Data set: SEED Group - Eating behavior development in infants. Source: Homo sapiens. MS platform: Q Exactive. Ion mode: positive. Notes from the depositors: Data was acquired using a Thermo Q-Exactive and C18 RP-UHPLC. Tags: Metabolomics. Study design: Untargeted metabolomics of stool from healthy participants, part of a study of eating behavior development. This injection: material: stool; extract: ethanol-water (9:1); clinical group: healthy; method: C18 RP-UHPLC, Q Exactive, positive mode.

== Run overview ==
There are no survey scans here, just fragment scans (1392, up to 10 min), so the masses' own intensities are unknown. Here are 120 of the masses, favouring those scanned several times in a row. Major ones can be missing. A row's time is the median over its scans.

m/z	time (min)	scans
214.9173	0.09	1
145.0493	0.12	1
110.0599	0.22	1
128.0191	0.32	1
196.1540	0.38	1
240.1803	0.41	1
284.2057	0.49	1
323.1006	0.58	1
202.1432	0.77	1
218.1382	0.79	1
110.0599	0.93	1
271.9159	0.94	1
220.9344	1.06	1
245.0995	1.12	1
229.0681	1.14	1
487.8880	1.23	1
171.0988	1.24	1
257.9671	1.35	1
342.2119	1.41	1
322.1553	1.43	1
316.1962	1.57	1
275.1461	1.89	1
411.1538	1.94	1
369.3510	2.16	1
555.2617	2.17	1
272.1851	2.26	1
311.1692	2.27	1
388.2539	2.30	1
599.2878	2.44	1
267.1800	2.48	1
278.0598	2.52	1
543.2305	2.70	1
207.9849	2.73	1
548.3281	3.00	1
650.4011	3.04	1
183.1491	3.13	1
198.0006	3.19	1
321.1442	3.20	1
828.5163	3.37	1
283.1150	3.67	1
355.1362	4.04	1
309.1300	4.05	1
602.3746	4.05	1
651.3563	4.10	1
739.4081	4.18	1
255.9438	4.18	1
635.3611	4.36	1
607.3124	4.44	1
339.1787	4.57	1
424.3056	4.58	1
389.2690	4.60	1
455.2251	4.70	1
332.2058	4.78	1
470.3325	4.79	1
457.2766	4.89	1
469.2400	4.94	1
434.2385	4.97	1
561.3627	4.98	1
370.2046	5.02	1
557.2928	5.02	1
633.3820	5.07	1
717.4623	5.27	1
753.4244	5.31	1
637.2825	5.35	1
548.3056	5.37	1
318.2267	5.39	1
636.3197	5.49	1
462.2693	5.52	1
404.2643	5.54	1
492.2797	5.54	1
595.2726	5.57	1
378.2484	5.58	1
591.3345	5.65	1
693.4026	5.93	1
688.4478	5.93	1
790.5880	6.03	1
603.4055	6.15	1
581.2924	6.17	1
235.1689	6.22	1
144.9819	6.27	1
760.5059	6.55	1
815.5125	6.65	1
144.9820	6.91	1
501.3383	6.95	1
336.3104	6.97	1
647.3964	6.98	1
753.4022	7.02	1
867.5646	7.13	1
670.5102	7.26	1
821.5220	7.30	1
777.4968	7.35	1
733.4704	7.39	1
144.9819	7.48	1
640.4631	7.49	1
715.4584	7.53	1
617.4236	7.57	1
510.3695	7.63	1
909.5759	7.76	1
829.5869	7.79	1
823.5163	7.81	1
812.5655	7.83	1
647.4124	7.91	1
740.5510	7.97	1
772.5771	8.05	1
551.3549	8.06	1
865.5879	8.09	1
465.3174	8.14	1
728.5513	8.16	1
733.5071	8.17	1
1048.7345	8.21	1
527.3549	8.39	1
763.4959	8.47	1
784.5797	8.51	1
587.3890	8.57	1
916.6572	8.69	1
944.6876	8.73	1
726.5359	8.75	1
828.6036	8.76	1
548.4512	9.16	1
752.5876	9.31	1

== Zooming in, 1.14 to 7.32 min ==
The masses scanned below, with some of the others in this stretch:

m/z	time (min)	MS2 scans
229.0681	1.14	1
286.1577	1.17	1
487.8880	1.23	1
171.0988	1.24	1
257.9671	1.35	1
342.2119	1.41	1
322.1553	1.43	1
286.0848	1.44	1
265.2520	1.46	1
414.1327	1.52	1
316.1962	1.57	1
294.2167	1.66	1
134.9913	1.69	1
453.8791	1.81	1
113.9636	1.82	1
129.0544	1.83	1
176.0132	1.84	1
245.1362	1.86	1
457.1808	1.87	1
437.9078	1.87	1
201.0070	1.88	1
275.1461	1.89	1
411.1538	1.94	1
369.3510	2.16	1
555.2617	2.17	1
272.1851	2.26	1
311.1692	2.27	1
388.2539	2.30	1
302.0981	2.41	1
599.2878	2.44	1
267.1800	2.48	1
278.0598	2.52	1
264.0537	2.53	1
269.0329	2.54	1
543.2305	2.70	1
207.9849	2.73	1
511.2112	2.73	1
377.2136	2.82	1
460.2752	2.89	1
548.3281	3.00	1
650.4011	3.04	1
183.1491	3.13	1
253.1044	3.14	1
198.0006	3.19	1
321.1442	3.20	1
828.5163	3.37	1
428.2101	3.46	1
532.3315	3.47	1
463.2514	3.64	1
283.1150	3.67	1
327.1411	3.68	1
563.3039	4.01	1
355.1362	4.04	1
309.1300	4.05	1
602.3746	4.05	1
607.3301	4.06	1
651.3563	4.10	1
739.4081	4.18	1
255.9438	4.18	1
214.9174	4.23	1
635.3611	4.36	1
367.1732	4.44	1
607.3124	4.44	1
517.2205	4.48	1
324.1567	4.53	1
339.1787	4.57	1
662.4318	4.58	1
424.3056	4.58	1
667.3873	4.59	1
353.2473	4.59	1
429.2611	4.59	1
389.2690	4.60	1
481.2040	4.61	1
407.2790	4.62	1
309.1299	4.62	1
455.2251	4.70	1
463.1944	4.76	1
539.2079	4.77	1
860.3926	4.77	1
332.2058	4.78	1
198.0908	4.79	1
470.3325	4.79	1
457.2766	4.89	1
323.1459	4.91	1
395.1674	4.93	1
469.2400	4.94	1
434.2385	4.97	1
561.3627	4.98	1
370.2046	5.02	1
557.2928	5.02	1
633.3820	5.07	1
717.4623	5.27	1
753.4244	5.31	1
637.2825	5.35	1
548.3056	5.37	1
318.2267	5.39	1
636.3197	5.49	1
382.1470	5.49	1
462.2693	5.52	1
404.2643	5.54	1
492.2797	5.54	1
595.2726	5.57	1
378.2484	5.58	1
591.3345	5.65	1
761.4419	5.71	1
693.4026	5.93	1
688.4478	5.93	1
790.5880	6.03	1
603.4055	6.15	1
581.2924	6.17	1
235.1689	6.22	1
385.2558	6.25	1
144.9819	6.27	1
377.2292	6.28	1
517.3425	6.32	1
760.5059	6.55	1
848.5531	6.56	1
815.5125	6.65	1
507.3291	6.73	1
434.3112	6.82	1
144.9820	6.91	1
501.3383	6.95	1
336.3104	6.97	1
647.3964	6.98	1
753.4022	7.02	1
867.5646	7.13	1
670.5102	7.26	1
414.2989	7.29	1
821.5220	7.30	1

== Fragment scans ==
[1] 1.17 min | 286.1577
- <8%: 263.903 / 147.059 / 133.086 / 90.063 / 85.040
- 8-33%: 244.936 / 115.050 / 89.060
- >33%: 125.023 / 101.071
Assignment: By mass alone: 115.050 C4H7N2O2+, 101.071 C4H9N2O+, 89.060 C4H9O2+, 85.040 C3H5N2O+. No formula scored well. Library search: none.

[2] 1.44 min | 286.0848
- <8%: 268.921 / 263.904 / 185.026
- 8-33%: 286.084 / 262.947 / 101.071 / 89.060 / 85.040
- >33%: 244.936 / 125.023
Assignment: By mass alone: 101.071 C4H9N2O+, 89.060 C4H9O2+, 85.040 C3H5N2O+. No formula scored well. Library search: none.

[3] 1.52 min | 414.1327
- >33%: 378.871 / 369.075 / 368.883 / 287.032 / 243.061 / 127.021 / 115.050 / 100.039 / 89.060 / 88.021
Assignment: Mass differences fit C2H7N to 369.075. By mass alone: 115.050 C4H7N2O2+, 100.039 C4H6NO2+, 89.060 C4H9O2+. Often a marker: 89.060 (polyethylene glycol unit); isomers are possible. No formula scored well. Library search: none.

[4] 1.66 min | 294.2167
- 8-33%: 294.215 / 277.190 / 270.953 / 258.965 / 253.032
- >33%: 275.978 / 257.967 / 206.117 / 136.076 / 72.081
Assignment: Ion formula probably C16H28N3O2+. Some main peaks are unassigned, so the spectrum may be mixed.

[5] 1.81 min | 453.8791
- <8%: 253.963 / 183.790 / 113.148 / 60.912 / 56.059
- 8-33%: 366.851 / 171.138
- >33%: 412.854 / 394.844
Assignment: Likely inorganic or metal-containing ion.

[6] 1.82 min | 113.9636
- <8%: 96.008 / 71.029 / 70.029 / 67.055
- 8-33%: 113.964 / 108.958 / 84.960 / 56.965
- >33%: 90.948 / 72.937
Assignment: Reads as iron adduct ion (FeC2H4NO+).

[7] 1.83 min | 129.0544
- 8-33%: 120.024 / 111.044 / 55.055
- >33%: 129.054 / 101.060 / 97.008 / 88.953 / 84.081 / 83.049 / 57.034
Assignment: Mass differences fit H2O to 111.044, CO to 101.060, CH2O2 to 83.049, C2H2O3 to 55.055. By mass alone: 83.049 C5H7O+, 57.034 C3H5O+, 55.055 C4H7+. No formula scored well. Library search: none.

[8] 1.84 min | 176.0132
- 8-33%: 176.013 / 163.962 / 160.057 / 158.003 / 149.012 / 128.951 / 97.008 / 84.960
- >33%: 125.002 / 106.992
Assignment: Reads as calcium adduct ion (CaC6H6N3O+).

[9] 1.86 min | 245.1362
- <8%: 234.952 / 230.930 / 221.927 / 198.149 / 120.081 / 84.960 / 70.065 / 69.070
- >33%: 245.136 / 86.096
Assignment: By mass alone: 120.081 C8H10N+, 86.096 C5H12N+, 70.065 C4H8N+, 69.070 C5H9+. Often a marker: 86.096 (leucine or isoleucine immonium); isomers are possible. No formula scored well. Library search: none.

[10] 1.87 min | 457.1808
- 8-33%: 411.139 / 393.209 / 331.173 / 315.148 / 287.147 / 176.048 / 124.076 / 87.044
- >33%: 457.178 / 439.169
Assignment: Mass differences fit H2O to 439.169, C2H6O to 411.139. By mass alone: 124.076 C7H10NO+, 87.044 C4H7O2+. No formula scored well. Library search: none.

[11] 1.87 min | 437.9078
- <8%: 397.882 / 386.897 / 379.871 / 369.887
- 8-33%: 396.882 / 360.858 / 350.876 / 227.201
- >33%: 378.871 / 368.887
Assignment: Likely inorganic or metal-containing ion.

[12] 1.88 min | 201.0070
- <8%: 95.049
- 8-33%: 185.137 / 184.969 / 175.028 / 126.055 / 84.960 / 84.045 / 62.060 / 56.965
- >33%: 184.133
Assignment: By mass alone: 84.045 C4H6NO+. No formula scored well. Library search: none.

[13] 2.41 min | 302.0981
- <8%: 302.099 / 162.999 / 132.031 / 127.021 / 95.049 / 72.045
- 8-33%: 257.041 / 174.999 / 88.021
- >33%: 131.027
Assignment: C12H20N3O2S2+; most likely C12H19N3O2S2 as [M+H]+. No structure assigned.
Peaks: m/z 302.099 C12H20N3O2S2+ (precursor); m/z 257.041 C10H13N2O2S2+; m/z 174.999 C5H7N2OS2+; m/z 162.999 C4H7N2OS2+; m/z 131.027 C4H7N2OS+; m/z 88.021 C3H6NS+

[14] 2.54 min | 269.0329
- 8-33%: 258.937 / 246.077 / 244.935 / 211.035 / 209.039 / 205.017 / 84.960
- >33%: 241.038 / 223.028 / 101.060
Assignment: Mass differences fit CO to 241.038, CH2O2 to 223.028, CH2O2 + H2O to 205.017. By mass alone: 101.060 C5H9O2+. Tentative formulas, best first: C8H13O8S+ 0.18; C9H9N4O4S+ 0.09. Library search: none.

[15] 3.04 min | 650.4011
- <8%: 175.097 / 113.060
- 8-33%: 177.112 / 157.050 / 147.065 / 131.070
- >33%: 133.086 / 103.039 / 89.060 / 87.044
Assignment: By mass alone: 131.070 C6H11O3+, 103.039 C4H7O3+, 89.060 C4H9O2+, 87.044 C4H7O2+. Often a marker: 89.060 (polyethylene glycol unit); isomers are possible. Tentative formulas, best first: C32H61NO10P+ 0.29. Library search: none.

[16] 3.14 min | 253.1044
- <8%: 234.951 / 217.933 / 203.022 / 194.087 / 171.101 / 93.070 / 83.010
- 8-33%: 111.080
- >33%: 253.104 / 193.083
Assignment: C11H18NaO5+; most likely C11H18O5 as [M+Na]+. No structure assigned.
Peaks: m/z 253.104 C11H18NaO5+ (precursor); m/z 193.083 C9H14NaO3+; m/z 171.101 C9H15O3+; m/z 111.080 C7H11O+; m/z 93.070 C7H9+; m/z 83.010 C2H4NaO2+

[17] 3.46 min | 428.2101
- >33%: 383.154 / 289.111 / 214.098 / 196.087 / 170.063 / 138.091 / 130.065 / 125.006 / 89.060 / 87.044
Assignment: Mass differences fit C2H7N to 383.154. By mass alone: 138.091 C8H12NO+, 130.065 C9H8N+, 89.060 C4H9O2+, 87.044 C4H7O2+. Often a marker: 130.065 (indole methylene), 89.060 (polyethylene glycol unit); isomers are possible. No formula scored well. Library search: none.

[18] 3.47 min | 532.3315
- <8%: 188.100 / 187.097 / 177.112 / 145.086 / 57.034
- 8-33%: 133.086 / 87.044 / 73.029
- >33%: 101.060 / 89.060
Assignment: C23H50NO12+; most likely C23H46O12 as [M+NH4]+. No structure assigned.
Peaks: m/z 177.112 C8H17O4+; m/z 101.060 C5H9O2+; m/z 89.060 C4H9O2+; m/z 87.044 C4H7O2+; m/z 73.029 C3H5O2+
Chance of each structure for C23H46O12 [M+NH4]+: COC(=O)CCCOCCOCCOCCOCCOCCOCCOCCOCCOCCO (in silico) 0.04; CCOC(=O)CCOCCOCCOCCOCCOCCOCCOCCOCCOCCO 0.04; OCCOCCOCCOCCOCCOCCOCCOCCOCCOCCOCC1CO1 0.03; something else 0.89

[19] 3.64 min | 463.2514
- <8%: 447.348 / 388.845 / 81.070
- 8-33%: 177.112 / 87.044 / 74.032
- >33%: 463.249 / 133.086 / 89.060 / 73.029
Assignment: C20H40NaO10+; most likely C20H40O10 as [M+Na]+. No structure assigned. Another ion of the same compound would help confirm this.
Peaks: m/z 463.249 C20H40NaO10+ (precursor); m/z 177.112 C8H17O4+; m/z 89.060 C4H9O2+; m/z 87.044 C4H7O2+; m/z 81.070 C6H9+; m/z 73.029 C3H5O2+

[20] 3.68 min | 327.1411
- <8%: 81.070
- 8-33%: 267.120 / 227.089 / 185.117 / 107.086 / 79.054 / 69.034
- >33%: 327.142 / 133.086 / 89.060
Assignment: C14H24NaO7+; most likely C14H24O7 as [M+Na]+. No structure assigned.
Peaks: m/z 327.142 C14H24NaO7+ (precursor); m/z 267.120 C12H20NaO5+; m/z 227.089 C9H16NaO5+; m/z 185.117 C10H17O3+; m/z 107.086 C8H11+; m/z 89.060 C4H9O2+; m/z 81.070 C6H9+; m/z 79.054 C6H7+; m/z 69.034 C4H5O+

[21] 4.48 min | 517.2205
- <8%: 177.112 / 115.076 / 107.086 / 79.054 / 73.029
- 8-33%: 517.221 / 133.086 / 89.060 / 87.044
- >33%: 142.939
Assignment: Ion formula probably C26H38NaO7S+. Another ion of the same compound would help confirm this. Some main peaks are unassigned, so the spectrum may be mixed.

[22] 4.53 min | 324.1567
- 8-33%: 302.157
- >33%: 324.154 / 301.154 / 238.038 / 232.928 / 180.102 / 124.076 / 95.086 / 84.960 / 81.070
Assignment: By mass alone: 124.076 C7H10NO+, 95.086 C7H11+, 81.070 C6H9+. No formula scored well. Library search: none.

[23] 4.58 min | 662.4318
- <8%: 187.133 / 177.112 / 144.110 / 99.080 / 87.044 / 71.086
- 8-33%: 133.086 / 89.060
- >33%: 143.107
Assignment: [M+NH4]+ of C30H60O14, probably CCCCCC(=O)OCCOCCOCCOCCOCCOCCOCCOCCOCCOCCOCCOCCO. Class: Fatty Acyls.
Peaks: m/z 143.107 C8H15O2+ (piece *CCOC(=O)CCCCC); m/z 89.060 C4H9O2+ (piece *CCOCCO)
Chance of each structure for C30H60O14 [M+NH4]+: CCCCCC(=O)OCCOCCOCCOCCOCCOCCOCCOCCOCCOCCOCCOCCO 0.74; something else 0.26

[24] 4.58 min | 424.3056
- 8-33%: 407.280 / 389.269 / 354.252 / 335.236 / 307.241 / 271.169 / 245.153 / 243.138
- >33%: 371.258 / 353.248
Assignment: [M+NH4]+ of C24H38O5; best candidate, uncertain: 3-alpha-7-beta-12-keto, CC(CCC(=O)O)C1CCC2C3C(O)CC4CC(O)CCC4(C)C3CC(=O)C12C. Class: Steroids and steroid derivatives.
Peaks: m/z 407.280 C24H39O5+; m/z 389.269 C24H37O4+; m/z 371.258 C24H35O3+; m/z 353.248 C24H33O2+; m/z 335.236 C24H31O+; m/z 307.241 C23H31+
Chance of each structure for C24H38O5 [M+NH4]+: 3-alpha-7-beta-12-keto, CC(CCC(=O)O)C1CCC2C3C(O)CC4CC(O)CCC4(C)C3CC(=O)C12C 0.56; something else 0.44

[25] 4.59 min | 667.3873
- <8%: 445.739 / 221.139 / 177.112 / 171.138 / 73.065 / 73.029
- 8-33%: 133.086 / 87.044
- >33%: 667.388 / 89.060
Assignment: Comes out with scan 23, and the two masses fit one molecule, C30H60O14, as [M+NH4]+ there and [M+Na]+ here. [M+Na]+ of C30H60O14; best candidate, uncertain: CCCCCC(=O)OCCOCCOCCOCCOCCOCCOCCOCCOCCOCCOCCOCCO. Class: Fatty Acyls. Another ion of the same compound would help confirm this.
Peaks: m/z 667.388 C30H60NaO14+ (precursor); m/z 221.139 C10H21O5+; m/z 177.112 C8H17O4+; m/z 171.138 C10H19O2+; m/z 89.060 C4H9O2+; m/z 87.044 C4H7O2+; m/z 73.065 C4H9O+; m/z 73.029 C3H5O2+

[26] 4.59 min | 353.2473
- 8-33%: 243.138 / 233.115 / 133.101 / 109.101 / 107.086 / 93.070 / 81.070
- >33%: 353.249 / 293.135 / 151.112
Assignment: The ion is C24H33O2+. A better scan would help confirm this.
Peaks: m/z 353.249 C24H33O2+ (precursor); m/z 243.138 C16H19O2+; m/z 151.112 C10H15O+; m/z 109.101 C8H13+; m/z 107.086 C8H11+; m/z 93.070 C7H9+; m/z 81.070 C6H9+

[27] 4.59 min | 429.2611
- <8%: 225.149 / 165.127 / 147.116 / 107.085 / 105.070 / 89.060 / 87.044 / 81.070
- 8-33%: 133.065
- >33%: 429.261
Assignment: Appears at about the same time as scan 24, and together they fit one molecule, C24H38O5, as [M+NH4]+ there and [M+Na]+ here. That would make the ion C24H38NaO5+.
Peaks: m/z 429.261 C24H38NaO5+ (precursor); m/z 225.149 C13H21O3+; m/z 165.127 C11H17O+; m/z 147.116 C11H15+; m/z 133.065 C9H9O+; m/z 107.085 C8H11+; m/z 105.070 C8H9+; m/z 87.044 C4H7O2+; m/z 81.070 C6H9+

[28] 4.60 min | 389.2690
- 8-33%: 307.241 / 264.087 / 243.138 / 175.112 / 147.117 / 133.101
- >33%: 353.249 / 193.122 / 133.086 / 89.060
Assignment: Elutes with scan 24, and the two masses fit one molecule, C24H38O5, as [M+NH4]+ there and [M+H-H2O]+ here. That would make the ion C24H37O4+.
Peaks: m/z 353.249 C24H33O2+; m/z 307.241 C23H31+; m/z 243.138 C16H19O2+; m/z 193.122 C12H17O2+; m/z 175.112 C12H15O+; m/z 147.117 C11H15+

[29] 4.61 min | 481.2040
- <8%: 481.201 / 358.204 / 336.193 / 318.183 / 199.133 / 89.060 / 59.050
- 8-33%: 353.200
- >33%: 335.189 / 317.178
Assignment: The ion is C22H34NaO10+. A better scan would help confirm this.

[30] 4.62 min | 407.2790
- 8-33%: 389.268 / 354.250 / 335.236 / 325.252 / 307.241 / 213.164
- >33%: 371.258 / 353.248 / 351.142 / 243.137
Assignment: Comes out with scan 24, and together they fit one molecule, C24H38O5, as [M+NH4]+ there and [M+H]+ here. [M+H]+ of C24H38O5, probably 3-alpha-7-beta-12-keto, CC(CCC(=O)O)C1CCC2C3C(O)CC4CC(O)CCC4(C)C3CC(=O)C12C. Class: Steroids and steroid derivatives.
Peaks: m/z 389.268 C24H37O4+; m/z 371.258 C24H35O3+; m/z 353.248 C24H33O2+; m/z 335.236 C24H31O+; m/z 325.252 C23H33O+; m/z 307.241 C23H31+; m/z 213.164 C16H21+
Chance of each structure for C24H38O5 [M+H]+: 3-alpha-7-beta-12-keto, CC(CCC(=O)O)C1CCC2C3C(O)CC4CC(O)CCC4(C)C3CC(=O)C12C 0.73; something else 0.27

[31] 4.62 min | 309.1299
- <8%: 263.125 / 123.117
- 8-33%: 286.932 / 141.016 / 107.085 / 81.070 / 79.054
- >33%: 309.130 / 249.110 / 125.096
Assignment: C14H22NaO6+; most likely C14H22O6 as [M+Na]+. No structure assigned. A better scan would help confirm this.
Peaks: m/z 309.130 C14H22NaO6+ (precursor); m/z 263.125 C13H20NaO4+; m/z 249.110 C12H18NaO4+; m/z 141.016 C4H6NaO4+; m/z 125.096 C8H13O+; m/z 123.117 C9H15+; m/z 107.085 C8H11+; m/z 81.070 C6H9+; m/z 79.054 C6H7+

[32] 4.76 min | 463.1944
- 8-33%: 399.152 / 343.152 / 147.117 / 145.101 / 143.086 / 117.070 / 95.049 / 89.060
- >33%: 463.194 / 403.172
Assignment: C22H32NaO9+; most likely C22H32O9 as [M+Na]+. No structure assigned.
Peaks: m/z 463.194 C22H32NaO9+ (precursor); m/z 403.172 C20H28NaO7+; m/z 147.117 C11H15+; m/z 145.101 C11H13+; m/z 143.086 C11H11+; m/z 117.070 C9H9+; m/z 95.049 C6H7O+; m/z 89.060 C4H9O2+

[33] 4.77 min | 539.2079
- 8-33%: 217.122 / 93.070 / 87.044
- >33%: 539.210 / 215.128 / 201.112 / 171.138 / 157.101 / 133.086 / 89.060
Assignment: Ion formula probably C24H36NaO12+.
Peaks: m/z 539.210 C24H36NaO12+ (precursor); m/z 217.122 C14H17O2+; m/z 215.128 C11H19O4+; m/z 201.112 C10H17O4+; m/z 171.138 C10H19O2+; m/z 157.101 C12H13+; m/z 93.070 C7H9+; m/z 89.060 C4H9O2+; m/z 87.044 C4H7O2+

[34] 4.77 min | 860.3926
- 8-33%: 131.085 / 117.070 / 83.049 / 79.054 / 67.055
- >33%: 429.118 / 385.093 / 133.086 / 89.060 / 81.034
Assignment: C40H62NO19+; most likely C40H58O19 as [M+NH4]+. No structure assigned. A better scan would help confirm this.
Peaks: m/z 429.118 C22H21O9+; m/z 385.093 C20H17O8+; m/z 131.085 C10H11+; m/z 117.070 C9H9+; m/z 89.060 C4H9O2+; m/z 83.049 C5H7O+; m/z 81.034 C5H5O+; m/z 79.054 C6H7+; m/z 67.055 C5H7+

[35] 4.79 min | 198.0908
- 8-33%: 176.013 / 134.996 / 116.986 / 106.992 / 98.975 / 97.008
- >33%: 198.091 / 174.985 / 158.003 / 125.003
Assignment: Reads as calcium adduct ion (CaC7H16N3O+).

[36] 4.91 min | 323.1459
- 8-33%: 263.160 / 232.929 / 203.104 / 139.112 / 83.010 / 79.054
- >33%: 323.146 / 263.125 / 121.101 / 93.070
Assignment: C15H24NaO6+; most likely C15H24O6 as [M+Na]+. No structure assigned.
Peaks: m/z 323.146 C15H24NaO6+ (precursor); m/z 263.125 C13H20NaO4+; m/z 203.104 C11H16NaO2+; m/z 139.112 C9H15O+; m/z 121.101 C9H13+; m/z 93.070 C7H9+; m/z 83.010 C2H4NaO2+; m/z 79.054 C6H7+

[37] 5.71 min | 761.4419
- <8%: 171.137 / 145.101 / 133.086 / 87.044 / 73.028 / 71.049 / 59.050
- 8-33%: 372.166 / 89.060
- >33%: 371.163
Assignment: By mass alone: 89.060 C4H9O2+, 87.044 C4H7O2+, 59.050 C3H7O+. No formula scored well. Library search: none.

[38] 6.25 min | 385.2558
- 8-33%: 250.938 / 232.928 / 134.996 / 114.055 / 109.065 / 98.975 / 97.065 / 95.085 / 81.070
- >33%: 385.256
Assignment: By mass alone: 114.055 C5H8NO2+, 95.085 C7H11+, 81.070 C6H9+. No formula scored well. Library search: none.

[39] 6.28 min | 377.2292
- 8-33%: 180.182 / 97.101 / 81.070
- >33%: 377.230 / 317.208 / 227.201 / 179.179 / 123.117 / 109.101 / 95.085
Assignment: C20H34NaO5+; most likely C20H34O5 as [M+Na]+. No structure assigned.
Peaks: m/z 377.230 C20H34NaO5+ (precursor); m/z 317.208 C18H30NaO3+; m/z 227.201 C14H27O2+; m/z 179.179 C13H23+; m/z 123.117 C9H15+; m/z 109.101 C8H13+; m/z 97.101 C7H13+; m/z 95.085 C7H11+; m/z 81.070 C6H9+

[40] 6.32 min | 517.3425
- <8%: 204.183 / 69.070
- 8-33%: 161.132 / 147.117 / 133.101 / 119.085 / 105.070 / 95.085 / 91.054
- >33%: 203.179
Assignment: By mass alone: 161.132 C12H17+, 147.117 C11H15+, 119.085 C9H11+, 105.070 C8H9+, 95.085 C7H11+, 91.054 C7H7+, 69.070 C5H9+. Tentative formulas, best first: C33H45N2O3+ 0.22. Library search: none.

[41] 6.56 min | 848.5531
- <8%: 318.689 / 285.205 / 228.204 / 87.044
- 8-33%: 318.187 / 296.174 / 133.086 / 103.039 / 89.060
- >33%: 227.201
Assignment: C40H82NO17+; most likely C40H78O17 as [M+NH4]+. No structure assigned. Class: Carboxylic acids and derivatives.
Peaks: m/z 285.205 C16H29O4+; m/z 227.201 C14H27O2+; m/z 103.039 C4H7O3+; m/z 89.060 C4H9O2+; m/z 87.044 C4H7O2+
Chance of each structure for C40H78O17 [M+NH4]+: CCCCCCCCCCCC(=O)OCCOCCOCCOCCOCCOCCOCCOCCOCCOCCOCCOCCOCCOCC(=O)O (in silico) 0.19; something else 0.81

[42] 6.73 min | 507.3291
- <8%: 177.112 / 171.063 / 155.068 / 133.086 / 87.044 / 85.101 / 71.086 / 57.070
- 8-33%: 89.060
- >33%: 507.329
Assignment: C27H48NaO7+; most likely C27H48O7 as [M+Na]+. No structure assigned.
Peaks: m/z 507.329 C27H48NaO7+ (precursor); m/z 171.063 C6H12NaO4+; m/z 155.068 C6H12NaO3+; m/z 87.044 C4H7O2+; m/z 85.101 C6H13+; m/z 71.086 C5H11+; m/z 57.070 C4H9+
Chance of each structure for C27H48O7 [M+Na]+: CCCCCCC(C)(C)c1ccc(OCCOCCOCCOCCOCCOCCO)cc1 0.35; CCCCCCCCCc1ccc(OCCOCCOCCOCCOCCOCCO)cc1 0.06; something else 0.59

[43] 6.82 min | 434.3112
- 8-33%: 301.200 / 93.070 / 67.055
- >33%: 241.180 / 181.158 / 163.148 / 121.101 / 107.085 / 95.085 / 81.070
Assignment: C22H44NO7+; most likely C22H40O7 as [M+NH4]+. No structure assigned.
Peaks: m/z 301.200 C16H29O5+; m/z 241.180 C14H25O3+; m/z 181.158 C12H21O+; m/z 163.148 C12H19+; m/z 121.101 C9H13+; m/z 107.085 C8H11+; m/z 95.085 C7H11+; m/z 93.070 C7H9+; m/z 81.070 C6H9+; m/z 67.055 C5H7+

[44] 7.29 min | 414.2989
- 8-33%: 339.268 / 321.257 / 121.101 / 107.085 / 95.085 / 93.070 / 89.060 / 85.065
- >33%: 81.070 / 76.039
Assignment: Glycoursodeoxycholic acid, CC(CCC(=O)NCC(=O)O)C1CCC2C3C(O)CC4CC(O)CCC4(C)C3CCC12C or a close isomer (C26H43NO5, [M+H-2H2O]+). Class: Steroids and steroid derivatives.
Peaks: m/z 339.268 C24H35O+; m/z 321.257 C24H33+; m/z 121.101 C9H13+; m/z 107.085 C8H11+; m/z 95.085 C7H11+; m/z 93.070 C7H9+; m/z 85.065 C5H9O+; m/z 81.070 C6H9+; m/z 76.039 C2H6NO2+
Chance of each structure for C26H43NO5 [M+H-2H2O]+: Glycoursodeoxycholic acid, CC(CCC(=O)NCC(=O)O)C1CCC2C3C(O)CC4CC(O)CCC4(C)C3CCC12C 0.38; glycodeoxycholic acid, CC(CCC(=O)NCC(=O)O)C1CCC2C3CCC4CC(O)CCC4(C)C3CC(O)C12C 0.03; Glycohyodeoxycholic acid, CC(CCC(=O)NCC(=O)O)C1CCC2C3CC(O)C4CC(O)CCC4(C)C3CCC12C 0.03; something else 0.56

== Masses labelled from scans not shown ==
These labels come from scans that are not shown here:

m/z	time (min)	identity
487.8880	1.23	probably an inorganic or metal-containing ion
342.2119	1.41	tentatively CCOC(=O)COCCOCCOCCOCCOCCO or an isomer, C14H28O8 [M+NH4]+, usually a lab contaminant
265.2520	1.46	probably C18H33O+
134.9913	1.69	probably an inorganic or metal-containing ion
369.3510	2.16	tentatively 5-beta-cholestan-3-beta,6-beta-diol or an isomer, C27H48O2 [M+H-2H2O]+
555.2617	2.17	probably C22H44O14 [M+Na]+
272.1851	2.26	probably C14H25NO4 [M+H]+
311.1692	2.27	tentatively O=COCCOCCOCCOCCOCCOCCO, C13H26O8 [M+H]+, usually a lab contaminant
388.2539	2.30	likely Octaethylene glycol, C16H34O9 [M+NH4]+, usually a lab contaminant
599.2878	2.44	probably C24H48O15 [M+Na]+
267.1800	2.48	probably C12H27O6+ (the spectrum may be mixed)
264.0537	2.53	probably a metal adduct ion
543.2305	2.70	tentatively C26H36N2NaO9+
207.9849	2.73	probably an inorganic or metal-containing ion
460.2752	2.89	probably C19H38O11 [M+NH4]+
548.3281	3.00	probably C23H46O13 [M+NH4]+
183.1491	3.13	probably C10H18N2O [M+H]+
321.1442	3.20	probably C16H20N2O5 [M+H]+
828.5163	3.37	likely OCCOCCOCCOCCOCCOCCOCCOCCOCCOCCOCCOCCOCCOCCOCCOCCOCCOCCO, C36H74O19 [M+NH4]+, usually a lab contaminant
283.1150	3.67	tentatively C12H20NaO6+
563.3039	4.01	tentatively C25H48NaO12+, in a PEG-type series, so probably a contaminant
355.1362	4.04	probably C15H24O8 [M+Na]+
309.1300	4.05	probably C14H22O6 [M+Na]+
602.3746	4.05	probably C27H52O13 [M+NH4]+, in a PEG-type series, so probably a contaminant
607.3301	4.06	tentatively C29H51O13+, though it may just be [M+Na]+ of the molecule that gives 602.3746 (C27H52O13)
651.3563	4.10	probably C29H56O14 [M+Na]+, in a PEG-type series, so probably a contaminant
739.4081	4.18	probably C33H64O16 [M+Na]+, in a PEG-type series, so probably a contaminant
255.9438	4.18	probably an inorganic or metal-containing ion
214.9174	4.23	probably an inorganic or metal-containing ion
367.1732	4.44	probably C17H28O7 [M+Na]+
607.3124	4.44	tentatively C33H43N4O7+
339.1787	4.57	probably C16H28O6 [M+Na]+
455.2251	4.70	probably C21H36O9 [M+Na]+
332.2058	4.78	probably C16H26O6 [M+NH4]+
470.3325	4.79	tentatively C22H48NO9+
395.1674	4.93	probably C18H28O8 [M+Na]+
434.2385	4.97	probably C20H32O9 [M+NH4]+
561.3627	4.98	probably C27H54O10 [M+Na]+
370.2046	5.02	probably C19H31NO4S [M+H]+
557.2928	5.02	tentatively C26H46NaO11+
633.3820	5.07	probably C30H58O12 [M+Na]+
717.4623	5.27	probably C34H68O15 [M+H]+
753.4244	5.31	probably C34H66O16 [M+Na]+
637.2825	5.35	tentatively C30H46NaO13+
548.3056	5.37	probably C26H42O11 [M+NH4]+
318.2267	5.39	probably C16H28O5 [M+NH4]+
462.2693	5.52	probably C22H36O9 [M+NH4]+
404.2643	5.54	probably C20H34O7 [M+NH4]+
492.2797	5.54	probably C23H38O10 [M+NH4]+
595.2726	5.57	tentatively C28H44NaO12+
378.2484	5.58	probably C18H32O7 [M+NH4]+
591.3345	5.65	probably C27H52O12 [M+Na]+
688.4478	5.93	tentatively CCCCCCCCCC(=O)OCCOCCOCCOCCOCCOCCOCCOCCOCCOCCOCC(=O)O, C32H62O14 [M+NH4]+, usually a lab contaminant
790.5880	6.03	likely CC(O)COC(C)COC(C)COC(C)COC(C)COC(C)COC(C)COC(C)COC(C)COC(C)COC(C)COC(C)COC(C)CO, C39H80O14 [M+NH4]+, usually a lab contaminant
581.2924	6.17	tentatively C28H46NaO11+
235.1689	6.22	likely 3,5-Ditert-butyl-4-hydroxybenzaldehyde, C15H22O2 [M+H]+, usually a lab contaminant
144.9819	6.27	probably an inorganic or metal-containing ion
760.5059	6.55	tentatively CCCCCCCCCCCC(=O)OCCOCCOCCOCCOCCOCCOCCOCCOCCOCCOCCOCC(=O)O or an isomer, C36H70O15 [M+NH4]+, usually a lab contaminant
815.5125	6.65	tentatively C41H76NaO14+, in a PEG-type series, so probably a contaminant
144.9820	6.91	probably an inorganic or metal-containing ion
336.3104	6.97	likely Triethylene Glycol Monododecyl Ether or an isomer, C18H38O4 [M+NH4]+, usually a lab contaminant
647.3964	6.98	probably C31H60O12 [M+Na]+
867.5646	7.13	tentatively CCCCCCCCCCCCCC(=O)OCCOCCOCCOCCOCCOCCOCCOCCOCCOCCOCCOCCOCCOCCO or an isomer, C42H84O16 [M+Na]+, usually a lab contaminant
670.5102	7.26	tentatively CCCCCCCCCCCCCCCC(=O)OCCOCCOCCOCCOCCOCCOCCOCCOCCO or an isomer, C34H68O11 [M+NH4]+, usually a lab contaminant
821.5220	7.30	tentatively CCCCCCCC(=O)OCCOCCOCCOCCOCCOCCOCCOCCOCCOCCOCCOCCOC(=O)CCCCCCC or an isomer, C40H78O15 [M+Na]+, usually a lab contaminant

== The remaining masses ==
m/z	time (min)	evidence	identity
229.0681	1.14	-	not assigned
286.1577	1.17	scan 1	not assigned
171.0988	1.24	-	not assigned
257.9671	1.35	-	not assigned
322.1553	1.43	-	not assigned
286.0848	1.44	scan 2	not assigned
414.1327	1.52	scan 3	not assigned
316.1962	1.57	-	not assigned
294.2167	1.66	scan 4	tentatively C16H28N3O2+ (the spectrum may be mixed)
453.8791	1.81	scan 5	probably an inorganic or metal-containing ion
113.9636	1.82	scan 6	probably an iron adduct ion
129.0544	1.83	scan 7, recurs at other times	not assigned (perhaps background, or a peak's tail)
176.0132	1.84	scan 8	probably a calcium adduct ion
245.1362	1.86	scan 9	not assigned
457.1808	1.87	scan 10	not assigned
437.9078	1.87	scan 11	probably an inorganic or metal-containing ion
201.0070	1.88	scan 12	not assigned
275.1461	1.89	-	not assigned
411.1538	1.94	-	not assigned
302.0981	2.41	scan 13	probably C12H19N3O2S2 [M+H]+
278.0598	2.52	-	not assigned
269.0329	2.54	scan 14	not assigned
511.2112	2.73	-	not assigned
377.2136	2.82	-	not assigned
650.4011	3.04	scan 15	not assigned
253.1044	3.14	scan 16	probably C11H18O5 [M+Na]+
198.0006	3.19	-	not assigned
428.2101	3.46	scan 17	not assigned
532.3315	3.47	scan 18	probably C23H46O12 [M+NH4]+
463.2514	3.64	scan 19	probably C20H40O10 [M+Na]+
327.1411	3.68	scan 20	probably C14H24O7 [M+Na]+
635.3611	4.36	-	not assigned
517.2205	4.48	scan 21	tentatively C26H38NaO7S+ (the spectrum may be mixed)
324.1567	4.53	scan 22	not assigned
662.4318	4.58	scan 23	likely CCCCCC(=O)OCCOCCOCCOCCOCCOCCOCCOCCOCCOCCOCCOCCO, C30H60O14 [M+NH4]+, usually a lab contaminant
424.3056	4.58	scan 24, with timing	probably [M+NH4]+ of the molecule that gives 407.2790 (likely 3-alpha-7-beta-12-keto)
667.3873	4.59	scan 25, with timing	probably [M+Na]+ of the molecule that gives 662.4318 (C30H60O14), usually a lab contaminant
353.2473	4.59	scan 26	probably C24H33O2+
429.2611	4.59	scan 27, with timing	probably [M+Na]+ of the molecule that gives 407.2790 (likely 3-alpha-7-beta-12-keto)
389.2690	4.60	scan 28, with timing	probably [M+H-H2O]+ of the molecule that gives 407.2790 (likely 3-alpha-7-beta-12-keto)
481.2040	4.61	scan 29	probably C22H34NaO10+
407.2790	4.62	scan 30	likely 3-alpha-7-beta-12-keto, C24H38O5 [M+H]+
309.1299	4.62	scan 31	probably C14H22O6 [M+Na]+
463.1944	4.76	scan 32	probably C22H32O9 [M+Na]+
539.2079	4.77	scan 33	tentatively C24H36NaO12+
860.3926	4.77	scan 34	probably C40H58O19 [M+NH4]+
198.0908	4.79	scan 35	probably a calcium adduct ion
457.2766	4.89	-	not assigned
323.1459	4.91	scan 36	probably C15H24O6 [M+Na]+
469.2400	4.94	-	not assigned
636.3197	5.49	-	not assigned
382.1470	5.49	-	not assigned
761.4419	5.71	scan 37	not assigned
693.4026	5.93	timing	probably [M+Na]+ of the molecule that gives 688.4478 (C32H62O14), usually a lab contaminant
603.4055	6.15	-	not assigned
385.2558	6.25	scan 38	not assigned
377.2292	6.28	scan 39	probably C20H34O5 [M+Na]+
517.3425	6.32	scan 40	not assigned
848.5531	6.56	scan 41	probably C40H78O17 [M+NH4]+
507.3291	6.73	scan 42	probably C27H48O7 [M+Na]+
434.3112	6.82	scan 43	probably C22H40O7 [M+NH4]+
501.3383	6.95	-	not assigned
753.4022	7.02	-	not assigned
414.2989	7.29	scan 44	Glycoursodeoxycholic acid or an isomer, C26H43NO5 [M+H-2H2O]+

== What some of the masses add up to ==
- At 4.58 min, 2 masses probably come from one molecule, likely CCCCCC(=O)OCCOCCOCCOCCOCCOCCOCCOCCOCCOCCOCCOCCO (C30H60O14), usually a lab contaminant: 662.4318 [M+NH4]+ and 667.3873 [M+Na]+.
- At 4.62 min, 4 masses probably come from one molecule, likely 3-alpha-7-beta-12-keto (C24H38O5): 407.2790 [M+H]+, 429.2611 [M+Na]+, 424.3056 [M+NH4]+ and 389.2690 [M+H-H2O]+.
- At 5.93 min, 2 masses probably come from one molecule, tentatively CCCCCCCCCC(=O)OCCOCCOCCOCCOCCOCCOCCOCCOCCOCCOCC(=O)O (C32H62O14), usually a lab contaminant: 688.4478 [M+NH4]+ and 693.4026 [M+Na]+.